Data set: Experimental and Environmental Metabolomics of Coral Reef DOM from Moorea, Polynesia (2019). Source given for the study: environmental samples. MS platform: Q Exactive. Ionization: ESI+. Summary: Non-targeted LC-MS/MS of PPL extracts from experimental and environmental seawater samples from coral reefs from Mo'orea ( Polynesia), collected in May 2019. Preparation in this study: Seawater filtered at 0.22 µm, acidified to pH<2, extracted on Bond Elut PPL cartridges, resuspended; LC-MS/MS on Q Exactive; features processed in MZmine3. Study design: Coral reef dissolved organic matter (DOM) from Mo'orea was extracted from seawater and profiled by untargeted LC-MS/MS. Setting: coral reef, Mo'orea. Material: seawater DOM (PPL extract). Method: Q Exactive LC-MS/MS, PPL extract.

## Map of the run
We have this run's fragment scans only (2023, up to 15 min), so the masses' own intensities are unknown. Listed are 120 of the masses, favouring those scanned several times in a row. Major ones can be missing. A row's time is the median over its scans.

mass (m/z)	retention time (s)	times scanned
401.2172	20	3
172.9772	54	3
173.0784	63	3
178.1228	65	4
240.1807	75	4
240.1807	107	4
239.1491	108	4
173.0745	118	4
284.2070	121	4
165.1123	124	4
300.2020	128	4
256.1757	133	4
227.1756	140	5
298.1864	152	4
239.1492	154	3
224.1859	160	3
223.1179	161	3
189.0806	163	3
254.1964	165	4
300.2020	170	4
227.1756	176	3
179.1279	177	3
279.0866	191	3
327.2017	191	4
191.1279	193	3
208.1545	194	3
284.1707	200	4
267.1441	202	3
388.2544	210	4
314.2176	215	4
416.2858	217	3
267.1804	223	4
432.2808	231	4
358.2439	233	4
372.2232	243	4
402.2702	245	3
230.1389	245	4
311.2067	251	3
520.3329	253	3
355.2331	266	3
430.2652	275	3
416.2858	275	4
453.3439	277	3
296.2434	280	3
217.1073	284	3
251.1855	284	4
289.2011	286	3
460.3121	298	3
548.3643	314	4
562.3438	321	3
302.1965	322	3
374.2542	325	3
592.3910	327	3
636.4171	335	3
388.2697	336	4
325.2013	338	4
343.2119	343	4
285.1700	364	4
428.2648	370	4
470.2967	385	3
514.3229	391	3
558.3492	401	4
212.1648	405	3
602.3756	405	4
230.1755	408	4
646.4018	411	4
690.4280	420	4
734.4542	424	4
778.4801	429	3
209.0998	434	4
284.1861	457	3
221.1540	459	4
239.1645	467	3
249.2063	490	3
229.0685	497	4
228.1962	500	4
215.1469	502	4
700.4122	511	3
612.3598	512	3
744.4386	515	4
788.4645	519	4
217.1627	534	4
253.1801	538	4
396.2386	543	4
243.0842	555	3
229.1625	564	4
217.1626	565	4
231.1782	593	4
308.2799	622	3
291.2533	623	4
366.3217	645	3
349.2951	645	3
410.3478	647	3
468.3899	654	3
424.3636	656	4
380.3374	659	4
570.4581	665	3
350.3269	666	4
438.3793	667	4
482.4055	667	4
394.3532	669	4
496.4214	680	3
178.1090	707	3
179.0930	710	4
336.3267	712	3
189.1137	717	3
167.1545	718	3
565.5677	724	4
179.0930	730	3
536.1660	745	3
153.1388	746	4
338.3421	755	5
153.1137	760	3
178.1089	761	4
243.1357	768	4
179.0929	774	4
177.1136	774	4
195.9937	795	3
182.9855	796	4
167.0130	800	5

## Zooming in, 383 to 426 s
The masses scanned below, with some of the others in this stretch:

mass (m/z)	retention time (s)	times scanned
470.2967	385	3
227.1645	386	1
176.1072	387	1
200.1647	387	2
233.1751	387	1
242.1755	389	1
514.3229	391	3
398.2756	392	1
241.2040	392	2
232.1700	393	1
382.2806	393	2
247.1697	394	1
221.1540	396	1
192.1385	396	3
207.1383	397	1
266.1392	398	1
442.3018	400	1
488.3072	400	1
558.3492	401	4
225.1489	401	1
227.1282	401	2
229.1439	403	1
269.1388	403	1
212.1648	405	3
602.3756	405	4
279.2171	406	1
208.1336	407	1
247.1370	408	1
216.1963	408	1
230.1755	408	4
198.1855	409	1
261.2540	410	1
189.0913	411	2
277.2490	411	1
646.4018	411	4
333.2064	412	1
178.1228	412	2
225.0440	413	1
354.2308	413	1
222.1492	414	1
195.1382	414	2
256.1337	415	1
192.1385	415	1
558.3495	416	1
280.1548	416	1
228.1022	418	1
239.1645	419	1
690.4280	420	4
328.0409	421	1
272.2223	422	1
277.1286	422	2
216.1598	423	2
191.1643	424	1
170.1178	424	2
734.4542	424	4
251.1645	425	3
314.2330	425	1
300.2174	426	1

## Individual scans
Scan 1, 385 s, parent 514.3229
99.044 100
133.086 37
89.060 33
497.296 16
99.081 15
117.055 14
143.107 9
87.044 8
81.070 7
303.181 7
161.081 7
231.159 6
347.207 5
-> Ion C23H48NO11+, likely [M+NH4]+ of C23H44O11; structure open. Estimated probability 0.96.
Assigned peaks:
  81.070 C6H9+
  87.044 C4H7O2+
  89.060 C4H9O2+
  99.044 C5H7O2+
  99.081 C6H11O+
  117.055 C5H9O3+
  133.086 C6H13O3+
  143.107 C8H15O2+
  161.081 C7H13O4+
  231.159 C12H23O4+
  497.296 C23H45O11+

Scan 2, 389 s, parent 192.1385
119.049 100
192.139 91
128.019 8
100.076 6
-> Composition C12H18NO+; not identified further. Estimated probability 1.00. Class: Benzene and substituted derivatives.
Assigned peaks:
  100.076 C5H10NO+
  119.049 C8H7O+
  192.139 C12H18NO+ (precursor)

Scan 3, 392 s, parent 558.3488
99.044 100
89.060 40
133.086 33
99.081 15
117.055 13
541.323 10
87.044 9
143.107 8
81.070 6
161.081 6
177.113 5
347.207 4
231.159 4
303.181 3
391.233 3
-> Ion C25H52NO12+, likely [M+NH4]+ of C25H48O12; structure open. Estimated probability 0.98.
Assigned peaks:
  81.070 C6H9+
  87.044 C4H7O2+
  89.060 C4H9O2+
  99.044 C5H7O2+
  99.081 C6H11O+
  117.055 C5H9O3+
  133.086 C6H13O3+
  143.107 C8H15O2+
  161.081 C7H13O4+
  177.113 C8H17O4+
  541.323 C25H49O12+

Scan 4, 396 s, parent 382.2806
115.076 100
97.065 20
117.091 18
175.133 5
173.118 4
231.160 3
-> Ion C18H40NO7+, likely [M+NH4]+ of C18H36O7; structure open. Estimated probability 0.99. Class: Organooxygen compounds.
Assigned peaks:
  97.065 C6H9O+
  115.076 C6H11O2+
  117.091 C6H13O2+
  173.118 C9H17O3+
  175.133 C9H19O3+
Structure candidates for C18H36O7 [M+NH4]+, most likely first:
  7% CC(O)COC(C)COC(C)COC(C)COC(C)COCC1CO1 (in silico)
  4% CC(O)COC(C)COCC(C)OCC(C)OCC1COC(C)(C)O1
  3% CC(=O)COCC(C)OCC(C)OCC(C)OCC(C)OCC(C)O (in silico)
  86% something else

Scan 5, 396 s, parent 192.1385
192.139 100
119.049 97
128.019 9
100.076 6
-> Composition C12H18NO+; not identified further. Estimated probability 1.00.
Assigned peaks:
  100.076 C5H10NO+
  119.049 C8H7O+
  192.139 C12H18NO+ (precursor)

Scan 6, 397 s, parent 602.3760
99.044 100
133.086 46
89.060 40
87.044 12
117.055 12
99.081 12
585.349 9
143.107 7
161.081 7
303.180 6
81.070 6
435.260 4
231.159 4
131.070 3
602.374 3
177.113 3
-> Ion C27H56NO13+, likely [M+NH4]+ of C27H52O13; structure open. Estimated probability 0.99.
Assigned peaks:
  81.070 C6H9+
  87.044 C4H7O2+
  89.060 C4H9O2+
  99.044 C5H7O2+
  99.081 C6H11O+
  117.055 C5H9O3+
  133.086 C6H13O3+
  143.107 C8H15O2+
  161.081 C7H13O4+
  231.159 C12H23O4+
  303.180 C15H27O6+
  585.349 C27H53O13+
  602.374 C27H56NO13+ (precursor)

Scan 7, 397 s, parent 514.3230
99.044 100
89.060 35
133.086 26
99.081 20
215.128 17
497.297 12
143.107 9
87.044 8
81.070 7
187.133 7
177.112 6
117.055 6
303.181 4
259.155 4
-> Ion C23H48NO11+, likely [M+NH4]+ of C23H44O11; structure open. Estimated probability 0.96.
Assigned peaks:
  81.070 C6H9+
  87.044 C4H7O2+
  89.060 C4H9O2+
  99.044 C5H7O2+
  99.081 C6H11O+
  117.055 C5H9O3+
  133.086 C6H13O3+
  143.107 C8H15O2+
  177.112 C8H17O4+
  187.133 C10H19O3+
  215.128 C11H19O4+
  497.297 C23H45O11+

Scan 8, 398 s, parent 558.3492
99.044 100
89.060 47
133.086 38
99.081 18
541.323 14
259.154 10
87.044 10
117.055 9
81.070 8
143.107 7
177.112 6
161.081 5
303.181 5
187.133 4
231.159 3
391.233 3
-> Ion C25H52NO12+, likely [M+NH4]+ of C25H48O12; structure open. Estimated probability 0.99.
Assigned peaks:
  81.070 C6H9+
  87.044 C4H7O2+
  89.060 C4H9O2+
  99.044 C5H7O2+
  99.081 C6H11O+
  117.055 C5H9O3+
  133.086 C6H13O3+
  143.107 C8H15O2+
  161.081 C7H13O4+
  177.112 C8H17O4+
  259.154 C13H23O5+
  303.181 C15H27O6+
  541.323 C25H49O12+

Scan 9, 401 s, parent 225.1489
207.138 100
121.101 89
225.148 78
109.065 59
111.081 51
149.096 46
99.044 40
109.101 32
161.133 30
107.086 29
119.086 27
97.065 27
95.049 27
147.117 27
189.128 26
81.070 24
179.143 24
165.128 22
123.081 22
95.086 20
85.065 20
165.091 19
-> Ion C13H21O3+, likely [M+H]+ of C13H20O3; structure open. Estimated probability 0.89.
Assigned peaks:
  81.070 C6H9+
  85.065 C5H9O+
  95.049 C6H7O+
  95.086 C7H11+
  97.065 C6H9O+
  99.044 C5H7O2+
  107.086 C8H11+
  109.065 C7H9O+
  109.101 C8H13+
  111.081 C7H11O+
  119.086 C9H11+
  121.101 C9H13+
  123.081 C8H11O+
  147.117 C11H15+
  149.096 C10H13O+
  161.133 C12H17+
  165.091 C10H13O2+
  165.128 C11H17O+
  179.143 C12H19O+
  189.128 C13H17O+
  207.138 C13H19O2+
  225.148 C13H21O3+ (precursor)

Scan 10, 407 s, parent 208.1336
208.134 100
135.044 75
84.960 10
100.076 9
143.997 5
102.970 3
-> Composition C12H18NO2+; not identified further. Estimated probability 1.00.
Assigned peaks:
  100.076 C5H10NO+
  135.044 C8H7O2+
  208.134 C12H18NO2+ (precursor)

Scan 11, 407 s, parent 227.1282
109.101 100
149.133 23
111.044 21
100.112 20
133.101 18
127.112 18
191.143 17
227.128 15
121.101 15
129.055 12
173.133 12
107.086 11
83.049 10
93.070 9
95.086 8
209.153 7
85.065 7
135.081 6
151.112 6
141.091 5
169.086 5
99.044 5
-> Ion C12H19O4+, likely [M+H]+ of C12H18O4; structure open. Estimated probability 0.86.
Assigned peaks:
  83.049 C5H7O+
  85.065 C5H9O+
  93.070 C7H9+
  95.086 C7H11+
  99.044 C5H7O2+
  107.086 C8H11+
  109.101 C8H13+
  111.044 C6H7O2+
  121.101 C9H13+
  127.112 C8H15O+
  129.055 C6H9O3+
  133.101 C10H13+
  135.081 C9H11O+
  141.091 C8H13O2+
  149.133 C11H17+
  151.112 C10H15O+
  169.086 C9H13O3+
  227.128 C12H19O4+ (precursor)

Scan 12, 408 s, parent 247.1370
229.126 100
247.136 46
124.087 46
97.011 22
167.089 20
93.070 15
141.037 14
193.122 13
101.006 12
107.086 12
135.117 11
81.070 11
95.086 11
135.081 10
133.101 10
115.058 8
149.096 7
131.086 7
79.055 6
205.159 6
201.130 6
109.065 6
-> Ion formula probably C12H23O3S+. Estimated probability 0.79.
Assigned peaks:
  79.055 C6H7+
  81.070 C6H9+
  93.070 C7H9+
  95.086 C7H11+
  97.011 C5H5S+
  101.006 C4H5OS+
  107.086 C8H11+
  109.065 C7H9O+
  115.058 C6H11S+
  131.086 C10H11+
  133.101 C10H13+
  135.081 C9H11O+
  135.117 C10H15+
  149.096 C10H13O+
  167.089 C10H15S+
  193.122 C12H17O2+
  229.126 C12H21O2S+
  247.136 C12H23O3S+ (precursor)

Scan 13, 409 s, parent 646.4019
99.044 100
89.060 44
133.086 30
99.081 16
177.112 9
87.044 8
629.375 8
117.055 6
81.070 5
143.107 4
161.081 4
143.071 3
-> Ion C29H60NO14+, likely [M+NH4]+ of C29H56O14; structure open. Estimated probability 0.99. Class: Carboxylic acids and derivatives.
Assigned peaks:
  81.070 C6H9+
  87.044 C4H7O2+
  89.060 C4H9O2+
  99.044 C5H7O2+
  99.081 C6H11O+
  117.055 C5H9O3+
  133.086 C6H13O3+
  143.107 C8H15O2+
  177.112 C8H17O4+
  629.375 C29H57O14+
Structure candidates for C29H56O14 [M+NH4]+, most likely first:
  21% C#CCOCCOCCOCCOCCOCCOCCOCCOCCOCCOCCOCCOCCOCCO
  79% something else

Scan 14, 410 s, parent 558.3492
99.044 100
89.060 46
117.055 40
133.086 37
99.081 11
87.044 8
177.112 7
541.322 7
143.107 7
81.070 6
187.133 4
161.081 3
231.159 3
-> Ion C25H52NO12+, likely [M+NH4]+ of C25H48O12; structure open. Estimated probability 0.97.
Assigned peaks:
  81.070 C6H9+
  87.044 C4H7O2+
  89.060 C4H9O2+
  99.044 C5H7O2+
  99.081 C6H11O+
  117.055 C5H9O3+
  133.086 C6H13O3+
  143.107 C8H15O2+
  177.112 C8H17O4+
  541.322 C25H49O12+

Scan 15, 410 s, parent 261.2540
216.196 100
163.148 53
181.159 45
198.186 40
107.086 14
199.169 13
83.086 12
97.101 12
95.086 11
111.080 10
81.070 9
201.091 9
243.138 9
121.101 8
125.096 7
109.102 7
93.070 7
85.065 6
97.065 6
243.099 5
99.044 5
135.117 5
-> Ion formula probably C14H33N2O2+. This ion alone may not settle the call. Estimated probability 0.58.
Assigned peaks:
  81.070 C6H9+
  83.086 C6H11+
  85.065 C5H9O+
  93.070 C7H9+
  95.086 C7H11+
  97.065 C6H9O+
  97.101 C7H13+
  99.044 C5H7O2+
  107.086 C8H11+
  109.102 C8H13+
  111.080 C7H11O+
  121.101 C9H13+
  125.096 C8H13O+
  135.117 C10H15+
  198.186 C12H24NO+
  216.196 C12H26NO2+

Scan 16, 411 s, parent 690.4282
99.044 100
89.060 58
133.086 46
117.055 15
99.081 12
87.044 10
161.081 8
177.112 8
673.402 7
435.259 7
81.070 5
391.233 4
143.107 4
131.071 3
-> Ion C31H64NO15+, likely [M+NH4]+ of C31H60O15; structure open. Estimated probability 0.99.
Assigned peaks:
  81.070 C6H9+
  87.044 C4H7O2+
  89.060 C4H9O2+
  99.044 C5H7O2+
  99.081 C6H11O+
  117.055 C5H9O3+
  133.086 C6H13O3+
  143.107 C8H15O2+
  161.081 C7H13O4+
  177.112 C8H17O4+
  673.402 C31H61O15+
Structure candidates for C31H60O15 [M+NH4]+, most likely first:
  19% C#CCOCCOCCOCCOCCOCCOCCOCCOCCOCCOCCOCCOCCOCCOCCO
  6% C=CC(=O)OCCOCCOCCOCCOCCOCCOCCOCCOCCOCCOCCOCCOCCOCC
  75% something else

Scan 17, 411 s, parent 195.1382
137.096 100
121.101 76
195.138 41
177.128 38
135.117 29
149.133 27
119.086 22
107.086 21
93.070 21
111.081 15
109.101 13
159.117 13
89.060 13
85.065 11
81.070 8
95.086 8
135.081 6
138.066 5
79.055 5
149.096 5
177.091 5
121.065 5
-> Composition C12H19O2+; not identified further. Estimated probability 1.00.
Assigned peaks:
  79.055 C6H7+
  81.070 C6H9+
  85.065 C5H9O+
  93.070 C7H9+
  95.086 C7H11+
  107.086 C8H11+
  109.101 C8H13+
  111.081 C7H11O+
  119.086 C9H11+
  121.065 C8H9O+
  121.101 C9H13+
  135.081 C9H11O+
  135.117 C10H15+
  137.096 C9H13O+
  149.096 C10H13O+
  149.133 C11H17+
  159.117 C12H15+
  177.128 C12H17O+
  195.138 C12H19O2+ (precursor)

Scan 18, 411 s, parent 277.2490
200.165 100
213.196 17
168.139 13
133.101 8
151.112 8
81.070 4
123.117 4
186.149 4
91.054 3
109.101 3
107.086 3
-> Ranked ion formulas (unconfirmed): C14H33N2O3+, score 0.35.

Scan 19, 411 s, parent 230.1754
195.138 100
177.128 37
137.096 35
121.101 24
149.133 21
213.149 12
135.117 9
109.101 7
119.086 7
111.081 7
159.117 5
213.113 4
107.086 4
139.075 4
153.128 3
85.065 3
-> Ion C12H24NO3+, likely [M+NH4]+ of C12H20O3; structure open. Estimated probability 0.97. Class: Lactones.
Assigned peaks:
  109.101 C8H13+
  111.081 C7H11O+
  119.086 C9H11+
  121.101 C9H13+
  135.117 C10H15+
  137.096 C9H13O+
  149.133 C11H17+
  159.117 C12H15+
  177.128 C12H17O+
  195.138 C12H19O2+
  213.149 C12H21O3+

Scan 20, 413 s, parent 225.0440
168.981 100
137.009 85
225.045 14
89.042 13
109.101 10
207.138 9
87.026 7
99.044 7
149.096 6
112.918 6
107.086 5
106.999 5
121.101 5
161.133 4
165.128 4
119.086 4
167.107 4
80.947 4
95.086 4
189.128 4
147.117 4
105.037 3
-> Neutral losses: C4H8 to 168.981. Fragments with one fitting formula: 99.044 C5H7O2+. Ranked ion formulas (unconfirmed): C8H9N4O2S+, score 0.16.

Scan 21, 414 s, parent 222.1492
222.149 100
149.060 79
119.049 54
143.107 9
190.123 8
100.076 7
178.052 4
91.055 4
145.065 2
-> Composition C13H20NO2+; not identified further. Estimated probability 1.00.
Assigned peaks:
  91.055 C7H7+
  100.076 C5H10NO+
  119.049 C8H7O+
  143.107 C8H15O2+
  149.060 C9H9O2+
  190.123 C12H16NO+
  222.149 C13H20NO2+ (precursor)

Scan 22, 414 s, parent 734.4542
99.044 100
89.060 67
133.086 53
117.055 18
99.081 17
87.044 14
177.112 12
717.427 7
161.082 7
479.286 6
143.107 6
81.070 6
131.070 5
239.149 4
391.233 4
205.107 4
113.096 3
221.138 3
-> Ion C33H68NO16+, likely [M+NH4]+ of C33H64O16; structure open. Estimated probability 0.97.
Assigned peaks:
  81.070 C6H9+
  87.044 C4H7O2+
  89.060 C4H9O2+
  99.044 C5H7O2+
  99.081 C6H11O+
  117.055 C5H9O3+
  131.070 C6H11O3+
  133.086 C6H13O3+
  143.107 C8H15O2+
  161.082 C7H13O4+
  177.112 C8H17O4+
  717.427 C33H65O16+

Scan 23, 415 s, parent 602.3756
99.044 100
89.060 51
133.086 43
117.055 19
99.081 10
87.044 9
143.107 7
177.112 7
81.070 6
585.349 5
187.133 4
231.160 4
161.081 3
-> Ion C27H56NO13+, likely [M+NH4]+ of C27H52O13; structure open. Estimated probability 0.99.
Assigned peaks:
  81.070 C6H9+
  87.044 C4H7O2+
  89.060 C4H9O2+
  99.044 C5H7O2+
  99.081 C6H11O+
  117.055 C5H9O3+
  133.086 C6H13O3+
  143.107 C8H15O2+
  177.112 C8H17O4+
  187.133 C10H19O3+
  585.349 C27H53O13+

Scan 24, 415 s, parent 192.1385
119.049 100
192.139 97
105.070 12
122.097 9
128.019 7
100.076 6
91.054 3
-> Composition C12H18NO+; not identified further. Estimated probability 1.00.
Assigned peaks:
  100.076 C5H10NO+
  105.070 C8H9+
  119.049 C8H7O+
  122.097 C8H12N+
  192.139 C12H18NO+ (precursor)

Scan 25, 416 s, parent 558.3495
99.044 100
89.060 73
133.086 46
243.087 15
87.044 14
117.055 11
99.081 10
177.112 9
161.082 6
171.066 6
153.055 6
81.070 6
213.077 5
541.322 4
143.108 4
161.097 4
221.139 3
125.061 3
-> Ion C25H52NO12+, likely [M+NH4]+ of C25H48O12; structure open. Estimated probability 0.95.
Assigned peaks:
  81.070 C6H9+
  87.044 C4H7O2+
  89.060 C4H9O2+
  99.044 C5H7O2+
  99.081 C6H11O+
  117.055 C5H9O3+
  133.086 C6H13O3+
  153.055 C8H9O3+
  161.082 C7H13O4+
  171.066 C8H11O4+
  177.112 C8H17O4+
  213.077 C10H13O5+
  243.087 C11H15O6+
  541.322 C25H49O12+

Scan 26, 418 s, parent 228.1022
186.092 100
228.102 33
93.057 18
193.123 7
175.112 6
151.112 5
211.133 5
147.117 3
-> Ion C14H14NO2+, likely [M+H]+ of C14H13NO2; structure open. Estimated probability 0.95.
Assigned peaks:
  93.057 C6H7N+•
  186.092 C12H12NO+
  228.102 C14H14NO2+ (precursor)
Structure candidates for C14H13NO2 [M+H]+, most likely first:
  34% N-(4-phenoxyphenyl)acetamide, CC(=O)Nc1ccc(Oc2ccccc2)cc1
  4% N-(2-phenoxyphenyl)acetamide, CC(=O)Nc1ccccc1Oc1ccccc1
  62% something else

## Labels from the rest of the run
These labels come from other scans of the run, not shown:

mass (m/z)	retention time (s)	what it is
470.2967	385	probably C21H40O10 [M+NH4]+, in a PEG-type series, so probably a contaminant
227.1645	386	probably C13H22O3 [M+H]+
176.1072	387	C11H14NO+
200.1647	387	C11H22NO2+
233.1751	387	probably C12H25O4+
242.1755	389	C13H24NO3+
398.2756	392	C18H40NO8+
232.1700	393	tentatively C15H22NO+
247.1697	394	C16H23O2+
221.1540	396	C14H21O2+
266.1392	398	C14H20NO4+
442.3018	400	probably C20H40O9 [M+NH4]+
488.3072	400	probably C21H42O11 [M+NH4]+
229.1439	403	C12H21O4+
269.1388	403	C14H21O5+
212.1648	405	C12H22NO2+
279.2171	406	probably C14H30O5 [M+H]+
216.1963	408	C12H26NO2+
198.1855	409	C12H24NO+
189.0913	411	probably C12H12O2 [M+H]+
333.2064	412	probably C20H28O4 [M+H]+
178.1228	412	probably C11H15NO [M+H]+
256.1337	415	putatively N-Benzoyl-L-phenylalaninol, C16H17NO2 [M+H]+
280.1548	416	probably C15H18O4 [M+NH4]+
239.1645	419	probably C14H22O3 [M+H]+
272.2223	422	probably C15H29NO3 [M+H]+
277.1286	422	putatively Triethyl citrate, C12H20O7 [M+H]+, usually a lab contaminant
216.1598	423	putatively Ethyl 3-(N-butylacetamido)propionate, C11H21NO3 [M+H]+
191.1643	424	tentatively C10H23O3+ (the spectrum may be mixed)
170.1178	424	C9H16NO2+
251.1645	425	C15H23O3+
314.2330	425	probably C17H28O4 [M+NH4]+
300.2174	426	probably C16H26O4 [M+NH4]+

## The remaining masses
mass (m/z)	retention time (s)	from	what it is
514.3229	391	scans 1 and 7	probably C23H44O11 [M+NH4]+, in a PEG-type series, so probably a contaminant
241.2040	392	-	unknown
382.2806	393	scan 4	probably C18H36O7 [M+NH4]+
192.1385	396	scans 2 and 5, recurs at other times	C12H18NO+ (perhaps background, or a peak's tail)
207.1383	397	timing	probably [M+H-H2O]+ of the molecule that gives 225.1489 (C13H20O3)
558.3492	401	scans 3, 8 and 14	probably C25H48O12 [M+NH4]+, in a PEG-type series, so probably a contaminant
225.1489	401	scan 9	probably C13H20O3 [M+H]+
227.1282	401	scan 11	probably C12H18O4 [M+H]+
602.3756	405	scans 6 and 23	probably C27H52O13 [M+NH4]+, in a PEG-type series, so probably a contaminant
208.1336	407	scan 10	C12H18NO2+
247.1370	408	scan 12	tentatively C12H23O3S+
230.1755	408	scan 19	probably C12H20O3 [M+NH4]+
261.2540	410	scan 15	tentatively C14H33N2O2+
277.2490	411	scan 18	unknown
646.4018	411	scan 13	probably C29H56O14 [M+NH4]+, in a PEG-type series, so probably a contaminant
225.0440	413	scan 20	unknown
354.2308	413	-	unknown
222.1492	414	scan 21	C13H20NO2+
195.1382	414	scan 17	C12H19O2+
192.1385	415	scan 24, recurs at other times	C12H18NO+ (perhaps background, or a peak's tail)
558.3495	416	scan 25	probably C25H48O12 [M+NH4]+, in a PEG-type series, so probably a contaminant
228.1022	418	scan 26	probably C14H13NO2 [M+H]+
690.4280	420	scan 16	probably C31H60O15 [M+NH4]+, in a PEG-type series, so probably a contaminant
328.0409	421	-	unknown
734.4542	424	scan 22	probably C33H64O16 [M+NH4]+, in a PEG-type series, so probably a contaminant

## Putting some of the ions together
- At 401 s, 2 masses probably come from one molecule, C13H20O3: 225.1489 [M+H]+ and 207.1383 [M+H-H2O]+.